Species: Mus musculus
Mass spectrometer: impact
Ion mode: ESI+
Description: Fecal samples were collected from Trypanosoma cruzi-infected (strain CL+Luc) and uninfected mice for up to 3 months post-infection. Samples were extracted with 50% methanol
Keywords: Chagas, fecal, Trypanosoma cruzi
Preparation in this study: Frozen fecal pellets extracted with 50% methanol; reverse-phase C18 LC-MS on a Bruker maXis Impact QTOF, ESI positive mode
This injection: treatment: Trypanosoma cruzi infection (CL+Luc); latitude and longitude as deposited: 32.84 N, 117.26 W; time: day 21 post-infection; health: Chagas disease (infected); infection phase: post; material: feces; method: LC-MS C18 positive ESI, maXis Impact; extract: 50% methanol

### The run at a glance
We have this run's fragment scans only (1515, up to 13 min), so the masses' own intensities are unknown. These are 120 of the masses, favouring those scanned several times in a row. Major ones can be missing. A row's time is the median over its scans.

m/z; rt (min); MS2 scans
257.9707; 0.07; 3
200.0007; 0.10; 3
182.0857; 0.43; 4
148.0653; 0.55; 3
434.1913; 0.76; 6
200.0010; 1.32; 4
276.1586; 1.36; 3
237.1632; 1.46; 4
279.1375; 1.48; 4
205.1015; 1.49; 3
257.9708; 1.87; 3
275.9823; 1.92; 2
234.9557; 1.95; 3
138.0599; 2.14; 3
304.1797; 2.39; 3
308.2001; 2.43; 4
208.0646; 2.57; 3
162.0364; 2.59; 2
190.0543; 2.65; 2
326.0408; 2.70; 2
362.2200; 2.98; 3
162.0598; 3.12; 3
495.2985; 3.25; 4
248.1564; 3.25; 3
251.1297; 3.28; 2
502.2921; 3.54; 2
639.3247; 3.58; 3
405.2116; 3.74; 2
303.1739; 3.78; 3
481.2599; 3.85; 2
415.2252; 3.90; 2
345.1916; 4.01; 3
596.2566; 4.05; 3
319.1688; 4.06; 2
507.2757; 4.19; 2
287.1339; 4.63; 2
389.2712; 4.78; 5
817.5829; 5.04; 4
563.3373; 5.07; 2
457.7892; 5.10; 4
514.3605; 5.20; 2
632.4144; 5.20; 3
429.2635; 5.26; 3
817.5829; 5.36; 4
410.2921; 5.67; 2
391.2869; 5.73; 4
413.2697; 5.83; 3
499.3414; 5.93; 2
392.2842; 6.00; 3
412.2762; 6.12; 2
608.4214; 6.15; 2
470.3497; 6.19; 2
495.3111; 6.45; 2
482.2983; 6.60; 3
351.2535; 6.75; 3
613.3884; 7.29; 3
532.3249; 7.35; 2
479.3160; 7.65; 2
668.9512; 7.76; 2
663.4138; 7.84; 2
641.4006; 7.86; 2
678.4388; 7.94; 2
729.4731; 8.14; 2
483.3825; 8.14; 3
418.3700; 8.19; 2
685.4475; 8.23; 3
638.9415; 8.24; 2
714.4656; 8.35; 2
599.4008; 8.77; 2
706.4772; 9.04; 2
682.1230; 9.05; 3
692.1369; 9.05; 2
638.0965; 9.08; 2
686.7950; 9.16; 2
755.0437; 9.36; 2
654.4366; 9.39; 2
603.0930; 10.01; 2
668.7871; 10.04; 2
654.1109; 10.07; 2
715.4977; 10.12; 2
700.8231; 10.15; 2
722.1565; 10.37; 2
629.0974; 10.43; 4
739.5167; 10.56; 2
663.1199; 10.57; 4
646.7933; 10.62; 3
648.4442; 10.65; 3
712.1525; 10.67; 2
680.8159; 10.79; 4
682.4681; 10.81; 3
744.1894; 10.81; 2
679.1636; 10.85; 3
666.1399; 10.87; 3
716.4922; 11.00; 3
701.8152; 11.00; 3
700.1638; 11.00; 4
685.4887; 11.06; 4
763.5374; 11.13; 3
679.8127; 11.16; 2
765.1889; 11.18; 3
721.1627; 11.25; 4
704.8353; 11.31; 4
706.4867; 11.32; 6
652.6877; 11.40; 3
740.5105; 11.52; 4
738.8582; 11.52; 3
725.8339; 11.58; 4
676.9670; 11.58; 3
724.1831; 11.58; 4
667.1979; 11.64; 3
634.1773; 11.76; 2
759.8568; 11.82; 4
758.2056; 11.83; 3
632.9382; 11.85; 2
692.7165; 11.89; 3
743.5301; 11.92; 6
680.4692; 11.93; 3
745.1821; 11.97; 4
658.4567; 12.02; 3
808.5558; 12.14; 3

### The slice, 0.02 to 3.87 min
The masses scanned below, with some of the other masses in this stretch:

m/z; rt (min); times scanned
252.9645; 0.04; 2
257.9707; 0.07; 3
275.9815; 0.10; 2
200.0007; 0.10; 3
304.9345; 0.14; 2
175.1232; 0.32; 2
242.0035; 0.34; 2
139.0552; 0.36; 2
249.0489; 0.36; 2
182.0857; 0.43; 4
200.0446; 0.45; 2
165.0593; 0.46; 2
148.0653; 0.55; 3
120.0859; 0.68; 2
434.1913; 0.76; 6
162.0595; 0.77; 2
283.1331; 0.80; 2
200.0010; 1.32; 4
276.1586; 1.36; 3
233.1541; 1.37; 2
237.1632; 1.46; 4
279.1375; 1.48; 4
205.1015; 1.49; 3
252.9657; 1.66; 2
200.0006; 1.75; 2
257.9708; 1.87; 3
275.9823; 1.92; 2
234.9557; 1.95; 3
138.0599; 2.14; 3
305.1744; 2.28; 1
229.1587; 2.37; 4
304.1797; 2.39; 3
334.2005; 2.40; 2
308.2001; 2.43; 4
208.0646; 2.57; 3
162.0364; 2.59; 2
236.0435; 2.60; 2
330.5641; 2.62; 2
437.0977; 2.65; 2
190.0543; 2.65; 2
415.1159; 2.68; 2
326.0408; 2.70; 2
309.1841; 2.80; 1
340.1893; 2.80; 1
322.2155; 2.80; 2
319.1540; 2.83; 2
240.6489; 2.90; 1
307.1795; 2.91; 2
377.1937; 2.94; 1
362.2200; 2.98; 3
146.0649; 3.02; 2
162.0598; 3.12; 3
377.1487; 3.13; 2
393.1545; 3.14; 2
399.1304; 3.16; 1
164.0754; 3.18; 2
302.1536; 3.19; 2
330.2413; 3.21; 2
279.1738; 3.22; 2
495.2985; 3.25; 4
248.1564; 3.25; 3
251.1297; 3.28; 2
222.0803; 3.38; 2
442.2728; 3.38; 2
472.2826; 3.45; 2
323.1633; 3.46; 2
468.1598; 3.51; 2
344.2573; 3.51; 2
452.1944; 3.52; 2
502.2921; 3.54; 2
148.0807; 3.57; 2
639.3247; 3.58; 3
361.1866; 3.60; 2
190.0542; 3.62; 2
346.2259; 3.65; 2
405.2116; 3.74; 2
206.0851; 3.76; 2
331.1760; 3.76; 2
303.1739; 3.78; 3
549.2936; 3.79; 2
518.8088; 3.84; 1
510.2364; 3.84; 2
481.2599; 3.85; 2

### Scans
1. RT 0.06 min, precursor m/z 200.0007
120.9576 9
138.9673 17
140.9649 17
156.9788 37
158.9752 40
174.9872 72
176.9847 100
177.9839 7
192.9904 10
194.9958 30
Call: Likely inorganic or metal-containing ion. Estimated probability 0.80.

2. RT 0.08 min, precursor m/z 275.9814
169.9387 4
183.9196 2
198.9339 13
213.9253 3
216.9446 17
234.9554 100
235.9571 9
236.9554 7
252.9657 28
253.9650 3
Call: Likely inorganic or metal-containing ion. Estimated probability 0.80.

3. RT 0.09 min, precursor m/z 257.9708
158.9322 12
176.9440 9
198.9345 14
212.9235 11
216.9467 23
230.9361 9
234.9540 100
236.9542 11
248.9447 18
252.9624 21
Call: Likely inorganic or metal-containing ion. Estimated probability 0.80.

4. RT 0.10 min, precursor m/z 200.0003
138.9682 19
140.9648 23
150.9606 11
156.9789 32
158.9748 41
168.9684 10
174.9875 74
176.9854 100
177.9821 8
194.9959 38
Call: Likely inorganic or metal-containing ion. Estimated probability 0.80.

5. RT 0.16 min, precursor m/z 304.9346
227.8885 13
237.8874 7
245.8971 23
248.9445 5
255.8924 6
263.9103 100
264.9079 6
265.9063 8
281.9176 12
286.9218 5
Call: Likely inorganic or metal-containing ion. Estimated probability 0.80.

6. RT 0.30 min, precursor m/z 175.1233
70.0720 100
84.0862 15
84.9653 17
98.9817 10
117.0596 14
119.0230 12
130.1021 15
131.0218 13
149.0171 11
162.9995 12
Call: Mass differences fit CH3NO to 130.1021.

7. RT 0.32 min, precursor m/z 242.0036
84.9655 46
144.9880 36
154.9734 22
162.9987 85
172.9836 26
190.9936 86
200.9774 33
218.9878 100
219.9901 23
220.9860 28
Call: Likely inorganic or metal-containing ion. Estimated probability 0.80.

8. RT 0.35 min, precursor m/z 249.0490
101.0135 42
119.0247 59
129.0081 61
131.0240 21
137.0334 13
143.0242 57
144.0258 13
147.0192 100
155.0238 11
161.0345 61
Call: Likely calcium adduct ion: CaC11H14N2Cl+. Estimated probability 0.58.

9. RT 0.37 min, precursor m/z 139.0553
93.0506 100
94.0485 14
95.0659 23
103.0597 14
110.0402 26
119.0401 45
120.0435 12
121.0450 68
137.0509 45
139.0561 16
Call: Mass differences fit H2O to 121.0450, CO2 to 95.0659, CH2O2 to 93.0506.

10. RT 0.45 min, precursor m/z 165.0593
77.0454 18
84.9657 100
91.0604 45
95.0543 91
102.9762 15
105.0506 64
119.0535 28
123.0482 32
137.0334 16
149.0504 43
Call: Likely inorganic or metal-containing ion. A better scan would help confirm this. Estimated probability 0.63.

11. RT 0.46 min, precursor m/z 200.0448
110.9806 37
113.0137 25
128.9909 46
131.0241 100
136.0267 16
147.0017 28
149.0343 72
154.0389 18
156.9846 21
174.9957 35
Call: Mass differences fit CH2O2 to 154.0389.

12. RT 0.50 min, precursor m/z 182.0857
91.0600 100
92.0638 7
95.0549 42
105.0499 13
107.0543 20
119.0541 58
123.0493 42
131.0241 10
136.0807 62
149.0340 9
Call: Mass differences fit CH2O2 to 136.0807, C2H5NO2 to 107.0543.

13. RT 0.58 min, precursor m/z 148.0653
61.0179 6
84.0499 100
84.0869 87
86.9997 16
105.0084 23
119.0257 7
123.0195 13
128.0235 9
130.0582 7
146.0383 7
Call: Mass differences fit CH2O2 + H2O to 84.0499.

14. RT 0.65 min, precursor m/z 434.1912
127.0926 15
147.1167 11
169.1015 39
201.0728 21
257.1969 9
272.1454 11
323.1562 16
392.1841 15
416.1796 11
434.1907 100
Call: Likely formula C17H31N5O4S2 ([M+H]+, ion C17H32N5O4S2+). A better scan would help confirm this. Estimated probability 0.79.
Fragment ions:
  m/z 147.1167 C11H15+
  m/z 169.1015 C13H13+
  m/z 272.1454 C12H22N3O2S+
  m/z 323.1562 C15H23N4O2S+
  m/z 416.1796 C17H30N5O3S2+
  m/z 434.1907 C17H32N5O4S2+ (precursor)

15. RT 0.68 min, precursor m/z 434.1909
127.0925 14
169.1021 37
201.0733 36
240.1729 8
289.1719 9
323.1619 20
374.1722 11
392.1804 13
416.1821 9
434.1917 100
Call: Likely formula C17H31N5O4S2 ([M+H]+, ion C17H32N5O4S2+). A better scan would help confirm this. Estimated probability 0.73.
Fragment ions:
  m/z 169.1021 C13H13+
  m/z 201.0733 C13H13S+
  m/z 240.1729 C12H22N3O2+
  m/z 289.1719 C12H25N4O2S+
  m/z 392.1804 C15H30N5O3S2+
  m/z 416.1821 C17H30N5O3S2+
  m/z 434.1917 C17H32N5O4S2+ (precursor)

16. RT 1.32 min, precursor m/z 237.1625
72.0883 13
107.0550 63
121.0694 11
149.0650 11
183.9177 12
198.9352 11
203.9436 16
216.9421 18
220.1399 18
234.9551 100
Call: Ion formula probably C13H21N2O2+. The call may need more than this one scan. Some main peaks are unassigned, so the spectrum may be mixed.

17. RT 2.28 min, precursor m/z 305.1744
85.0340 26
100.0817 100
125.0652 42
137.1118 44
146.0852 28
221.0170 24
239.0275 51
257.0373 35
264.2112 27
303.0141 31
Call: Unassigned.

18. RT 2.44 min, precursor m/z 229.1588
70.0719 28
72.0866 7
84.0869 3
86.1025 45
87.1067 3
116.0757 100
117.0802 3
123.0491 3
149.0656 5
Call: Ion formula probably C16H21O+. Possibly formed in the source. Some main peaks are unassigned, so the spectrum may be mixed.

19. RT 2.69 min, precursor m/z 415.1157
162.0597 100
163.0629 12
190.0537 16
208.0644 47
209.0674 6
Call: Ion formula C20H19N2O8+; adduct and structure open.

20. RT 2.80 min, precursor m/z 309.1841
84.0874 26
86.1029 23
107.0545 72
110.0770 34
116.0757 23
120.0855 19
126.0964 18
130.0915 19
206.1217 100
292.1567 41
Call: Ion formula probably C16H25N2O4+. A better scan would help confirm this. Some main peaks are unassigned, so the spectrum may be mixed.

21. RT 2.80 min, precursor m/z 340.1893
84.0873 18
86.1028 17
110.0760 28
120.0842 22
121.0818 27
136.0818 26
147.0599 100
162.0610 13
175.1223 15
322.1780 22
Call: Mass differences fit H2O to 322.1780.

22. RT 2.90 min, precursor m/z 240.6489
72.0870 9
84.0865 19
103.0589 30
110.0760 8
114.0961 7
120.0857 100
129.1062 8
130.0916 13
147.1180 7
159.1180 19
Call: No confident match or formula.

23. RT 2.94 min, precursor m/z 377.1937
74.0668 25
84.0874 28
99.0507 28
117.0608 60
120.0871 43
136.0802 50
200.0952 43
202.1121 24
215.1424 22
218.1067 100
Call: Ion formula C16H29N2O8+; adduct and structure open. A better scan would help confirm this. Some main peaks are unassigned, so the spectrum may be mixed.

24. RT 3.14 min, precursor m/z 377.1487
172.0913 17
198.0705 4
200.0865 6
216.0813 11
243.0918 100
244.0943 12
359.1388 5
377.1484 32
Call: Level 2: Riboflavin | C17H20N4O6 | [M+H]+ | Cc1cc2nc3c(=O)[nH]c(=O)nc-3n(CC(O)C(O)C(O)CO)c2cc1C.
Fragment ions:
  m/z 243.0918 C14H13NO3+•
  m/z 359.1388 C17H19N4O5+
  m/z 377.1484 C17H21N4O6+ (precursor)

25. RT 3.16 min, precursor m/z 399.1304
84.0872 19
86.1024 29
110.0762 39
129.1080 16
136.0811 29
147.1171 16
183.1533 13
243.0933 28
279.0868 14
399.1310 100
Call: Elutes with scan 24, and together they fit one molecule, C17H20N4O6, as [M+H]+ there and [M+Na]+ here. The ion is then C17H20N4NaO6+.

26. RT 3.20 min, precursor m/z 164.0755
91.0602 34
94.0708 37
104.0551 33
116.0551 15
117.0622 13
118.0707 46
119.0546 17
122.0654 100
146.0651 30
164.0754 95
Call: Ion formula probably C6H14NO2S+. A better scan would help confirm this. Some main peaks are unassigned, so the spectrum may be mixed.

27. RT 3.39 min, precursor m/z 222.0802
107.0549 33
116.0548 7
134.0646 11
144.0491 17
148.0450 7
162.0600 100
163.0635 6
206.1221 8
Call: Likely formula C8H15NO4S ([M+H]+, ion C8H16NO4S+). Estimated probability 0.80.
Fragment ions:
  m/z 134.0646 C5H12NOS+
  m/z 144.0491 C6H10NOS+
  m/z 162.0600 C6H12NO2S+

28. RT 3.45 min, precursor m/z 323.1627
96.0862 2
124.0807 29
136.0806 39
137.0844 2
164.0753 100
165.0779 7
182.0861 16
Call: Ion formula C16H23N2O5+; adduct and structure open. A better scan would help confirm this. Some main peaks are unassigned, so the spectrum may be mixed.

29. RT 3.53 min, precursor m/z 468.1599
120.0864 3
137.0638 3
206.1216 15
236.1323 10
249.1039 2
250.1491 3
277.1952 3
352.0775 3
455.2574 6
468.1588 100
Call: Not annotated.

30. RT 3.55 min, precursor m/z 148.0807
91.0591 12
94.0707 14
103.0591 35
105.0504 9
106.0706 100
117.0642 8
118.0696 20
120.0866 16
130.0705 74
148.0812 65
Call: Ion formula probably C6H14NOS+. A better scan would help confirm this.

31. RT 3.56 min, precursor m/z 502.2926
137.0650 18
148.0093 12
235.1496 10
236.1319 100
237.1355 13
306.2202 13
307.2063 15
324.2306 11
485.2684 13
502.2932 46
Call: Ion formula probably C27H40N3O6+. Estimated probability 0.60.
Structure candidates for C27H39N3O6 [M+H]+, most likely first:
  COc1cc(CCC(=O)NCCCN(CCCCN)C(=O)CCc2ccc(O)c(OC)c2)ccc1O (in silico), p=9%
  COc1cc(CCC(=O)NCCCCNCCCNC(=O)CCc2ccc(O)c(OC)c2)ccc1O (in silico), p=4%
  something else, p=87%
Fragment ions:
  m/z 235.1496 C18H19+
  m/z 236.1319 C16H16N2+•
  m/z 306.2202 C17H28N3O2+
  m/z 324.2306 C17H30N3O3+
  m/z 485.2684 C27H37N2O6+
  m/z 502.2932 C27H40N3O6+ (precursor)

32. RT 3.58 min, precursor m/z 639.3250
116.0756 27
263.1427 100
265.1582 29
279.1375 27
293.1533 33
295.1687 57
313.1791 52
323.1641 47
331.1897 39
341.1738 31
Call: Ion formula probably C30H47N4O11+. Estimated probability 0.64.
Structure candidates for C30H46N4O11 [M+H]+, most likely first:
  CC(C)CC(NC(=O)C(NCC(=O)C(O)C(O)C(O)CO)C(C)O)C(=O)NC(Cc1ccccc1)C(=O)N1CCCC1C(=O)O (in silico), p=14%
  something else, p=86%
Fragment ions:
  m/z 263.1427 C17H17N3+•
  m/z 265.1582 C17H19N3+•
  m/z 295.1687 C15H23N2O4+
  m/z 313.1791 C15H25N2O5+
  m/z 331.1897 C15H27N2O6+
  m/z 341.1738 C16H25N2O6+

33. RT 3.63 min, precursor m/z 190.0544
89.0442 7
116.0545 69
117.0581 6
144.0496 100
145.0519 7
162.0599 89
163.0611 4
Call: Likely metal adduct ion. Estimated probability 0.68.

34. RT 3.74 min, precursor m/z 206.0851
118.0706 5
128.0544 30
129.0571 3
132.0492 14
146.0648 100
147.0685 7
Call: Ion formula probably C11H12NO3+. Some main peaks are unassigned, so the spectrum may be mixed.

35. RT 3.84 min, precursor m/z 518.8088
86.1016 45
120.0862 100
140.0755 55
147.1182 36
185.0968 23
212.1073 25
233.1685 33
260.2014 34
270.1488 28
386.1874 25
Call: By mass alone: 147.1182 C11H15+.

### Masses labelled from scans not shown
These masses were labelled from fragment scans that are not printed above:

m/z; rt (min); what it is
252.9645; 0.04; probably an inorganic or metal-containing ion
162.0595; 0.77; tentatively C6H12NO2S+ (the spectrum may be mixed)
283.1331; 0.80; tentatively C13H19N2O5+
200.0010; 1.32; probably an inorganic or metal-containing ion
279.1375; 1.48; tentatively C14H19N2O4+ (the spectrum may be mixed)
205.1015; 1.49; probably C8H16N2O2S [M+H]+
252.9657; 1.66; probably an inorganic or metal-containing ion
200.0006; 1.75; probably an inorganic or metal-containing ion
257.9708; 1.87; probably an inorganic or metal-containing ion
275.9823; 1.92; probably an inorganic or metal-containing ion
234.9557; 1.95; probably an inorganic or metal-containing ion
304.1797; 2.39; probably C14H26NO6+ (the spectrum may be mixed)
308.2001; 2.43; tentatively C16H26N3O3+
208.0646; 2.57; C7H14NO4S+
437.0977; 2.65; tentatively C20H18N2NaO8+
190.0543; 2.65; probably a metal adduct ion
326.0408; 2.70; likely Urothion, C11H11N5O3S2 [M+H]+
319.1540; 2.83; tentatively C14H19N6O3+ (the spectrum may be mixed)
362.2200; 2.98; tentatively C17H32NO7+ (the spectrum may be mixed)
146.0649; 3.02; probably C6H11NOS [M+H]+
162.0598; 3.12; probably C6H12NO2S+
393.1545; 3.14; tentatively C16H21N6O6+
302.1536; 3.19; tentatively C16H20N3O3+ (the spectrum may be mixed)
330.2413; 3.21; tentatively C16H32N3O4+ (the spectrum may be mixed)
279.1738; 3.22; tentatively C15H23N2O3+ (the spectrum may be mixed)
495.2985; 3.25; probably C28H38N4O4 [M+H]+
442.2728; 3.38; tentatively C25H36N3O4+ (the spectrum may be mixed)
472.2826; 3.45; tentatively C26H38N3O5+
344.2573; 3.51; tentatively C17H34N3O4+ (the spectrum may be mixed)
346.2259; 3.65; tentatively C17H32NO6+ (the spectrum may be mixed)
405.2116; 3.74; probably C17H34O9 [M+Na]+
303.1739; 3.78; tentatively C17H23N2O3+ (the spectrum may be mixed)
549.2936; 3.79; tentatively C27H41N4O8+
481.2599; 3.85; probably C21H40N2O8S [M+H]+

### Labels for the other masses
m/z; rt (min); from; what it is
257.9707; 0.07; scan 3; probably an inorganic or metal-containing ion
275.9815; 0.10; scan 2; probably an inorganic or metal-containing ion
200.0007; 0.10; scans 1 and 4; probably an inorganic or metal-containing ion
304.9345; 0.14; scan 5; probably an inorganic or metal-containing ion
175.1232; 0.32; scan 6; unknown
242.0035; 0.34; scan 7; probably an inorganic or metal-containing ion
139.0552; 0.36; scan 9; unknown
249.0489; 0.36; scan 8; probably a calcium adduct ion
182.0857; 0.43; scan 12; unknown
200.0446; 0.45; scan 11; unknown
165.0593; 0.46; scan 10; probably an inorganic or metal-containing ion
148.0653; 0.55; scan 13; unknown
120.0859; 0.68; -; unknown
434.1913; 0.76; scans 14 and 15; probably C17H31N5O4S2 [M+H]+
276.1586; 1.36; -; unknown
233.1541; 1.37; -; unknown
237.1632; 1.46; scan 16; tentatively C13H21N2O2+ (the spectrum may be mixed)
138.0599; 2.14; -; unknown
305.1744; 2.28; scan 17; unknown
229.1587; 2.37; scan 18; tentatively C16H21O+ (the spectrum may be mixed)
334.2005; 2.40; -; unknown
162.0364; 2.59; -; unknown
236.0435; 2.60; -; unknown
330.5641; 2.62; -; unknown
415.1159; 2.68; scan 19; probably C20H19N2O8+
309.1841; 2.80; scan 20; tentatively C16H25N2O4+ (the spectrum may be mixed)
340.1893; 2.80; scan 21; unknown
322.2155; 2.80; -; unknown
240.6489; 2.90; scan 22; unknown
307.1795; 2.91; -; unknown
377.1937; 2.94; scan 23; probably C16H29N2O8+ (the spectrum may be mixed)
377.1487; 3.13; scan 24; putatively Riboflavin, C17H20N4O6 [M+H]+
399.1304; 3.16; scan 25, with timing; probably [M+Na]+ of the molecule that gives 377.1487 (putatively Riboflavin)
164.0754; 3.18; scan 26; tentatively C6H14NO2S+ (the spectrum may be mixed)
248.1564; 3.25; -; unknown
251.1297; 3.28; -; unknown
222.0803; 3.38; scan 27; probably C8H15NO4S [M+H]+
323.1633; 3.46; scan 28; probably C16H23N2O5+ (the spectrum may be mixed)
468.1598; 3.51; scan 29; unknown
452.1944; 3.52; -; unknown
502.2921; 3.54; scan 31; tentatively C27H40N3O6+
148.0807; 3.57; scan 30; tentatively C6H14NOS+
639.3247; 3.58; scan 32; tentatively C30H47N4O11+
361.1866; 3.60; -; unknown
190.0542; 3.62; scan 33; probably a metal adduct ion
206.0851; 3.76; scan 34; tentatively C11H12NO3+ (the spectrum may be mixed)
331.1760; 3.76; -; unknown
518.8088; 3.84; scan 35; unknown
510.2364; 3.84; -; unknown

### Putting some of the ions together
- At 3.13 min, 2 masses probably come from one molecule, putatively Riboflavin (C17H20N4O6): 377.1487 [M+H]+ and 399.1304 [M+Na]+.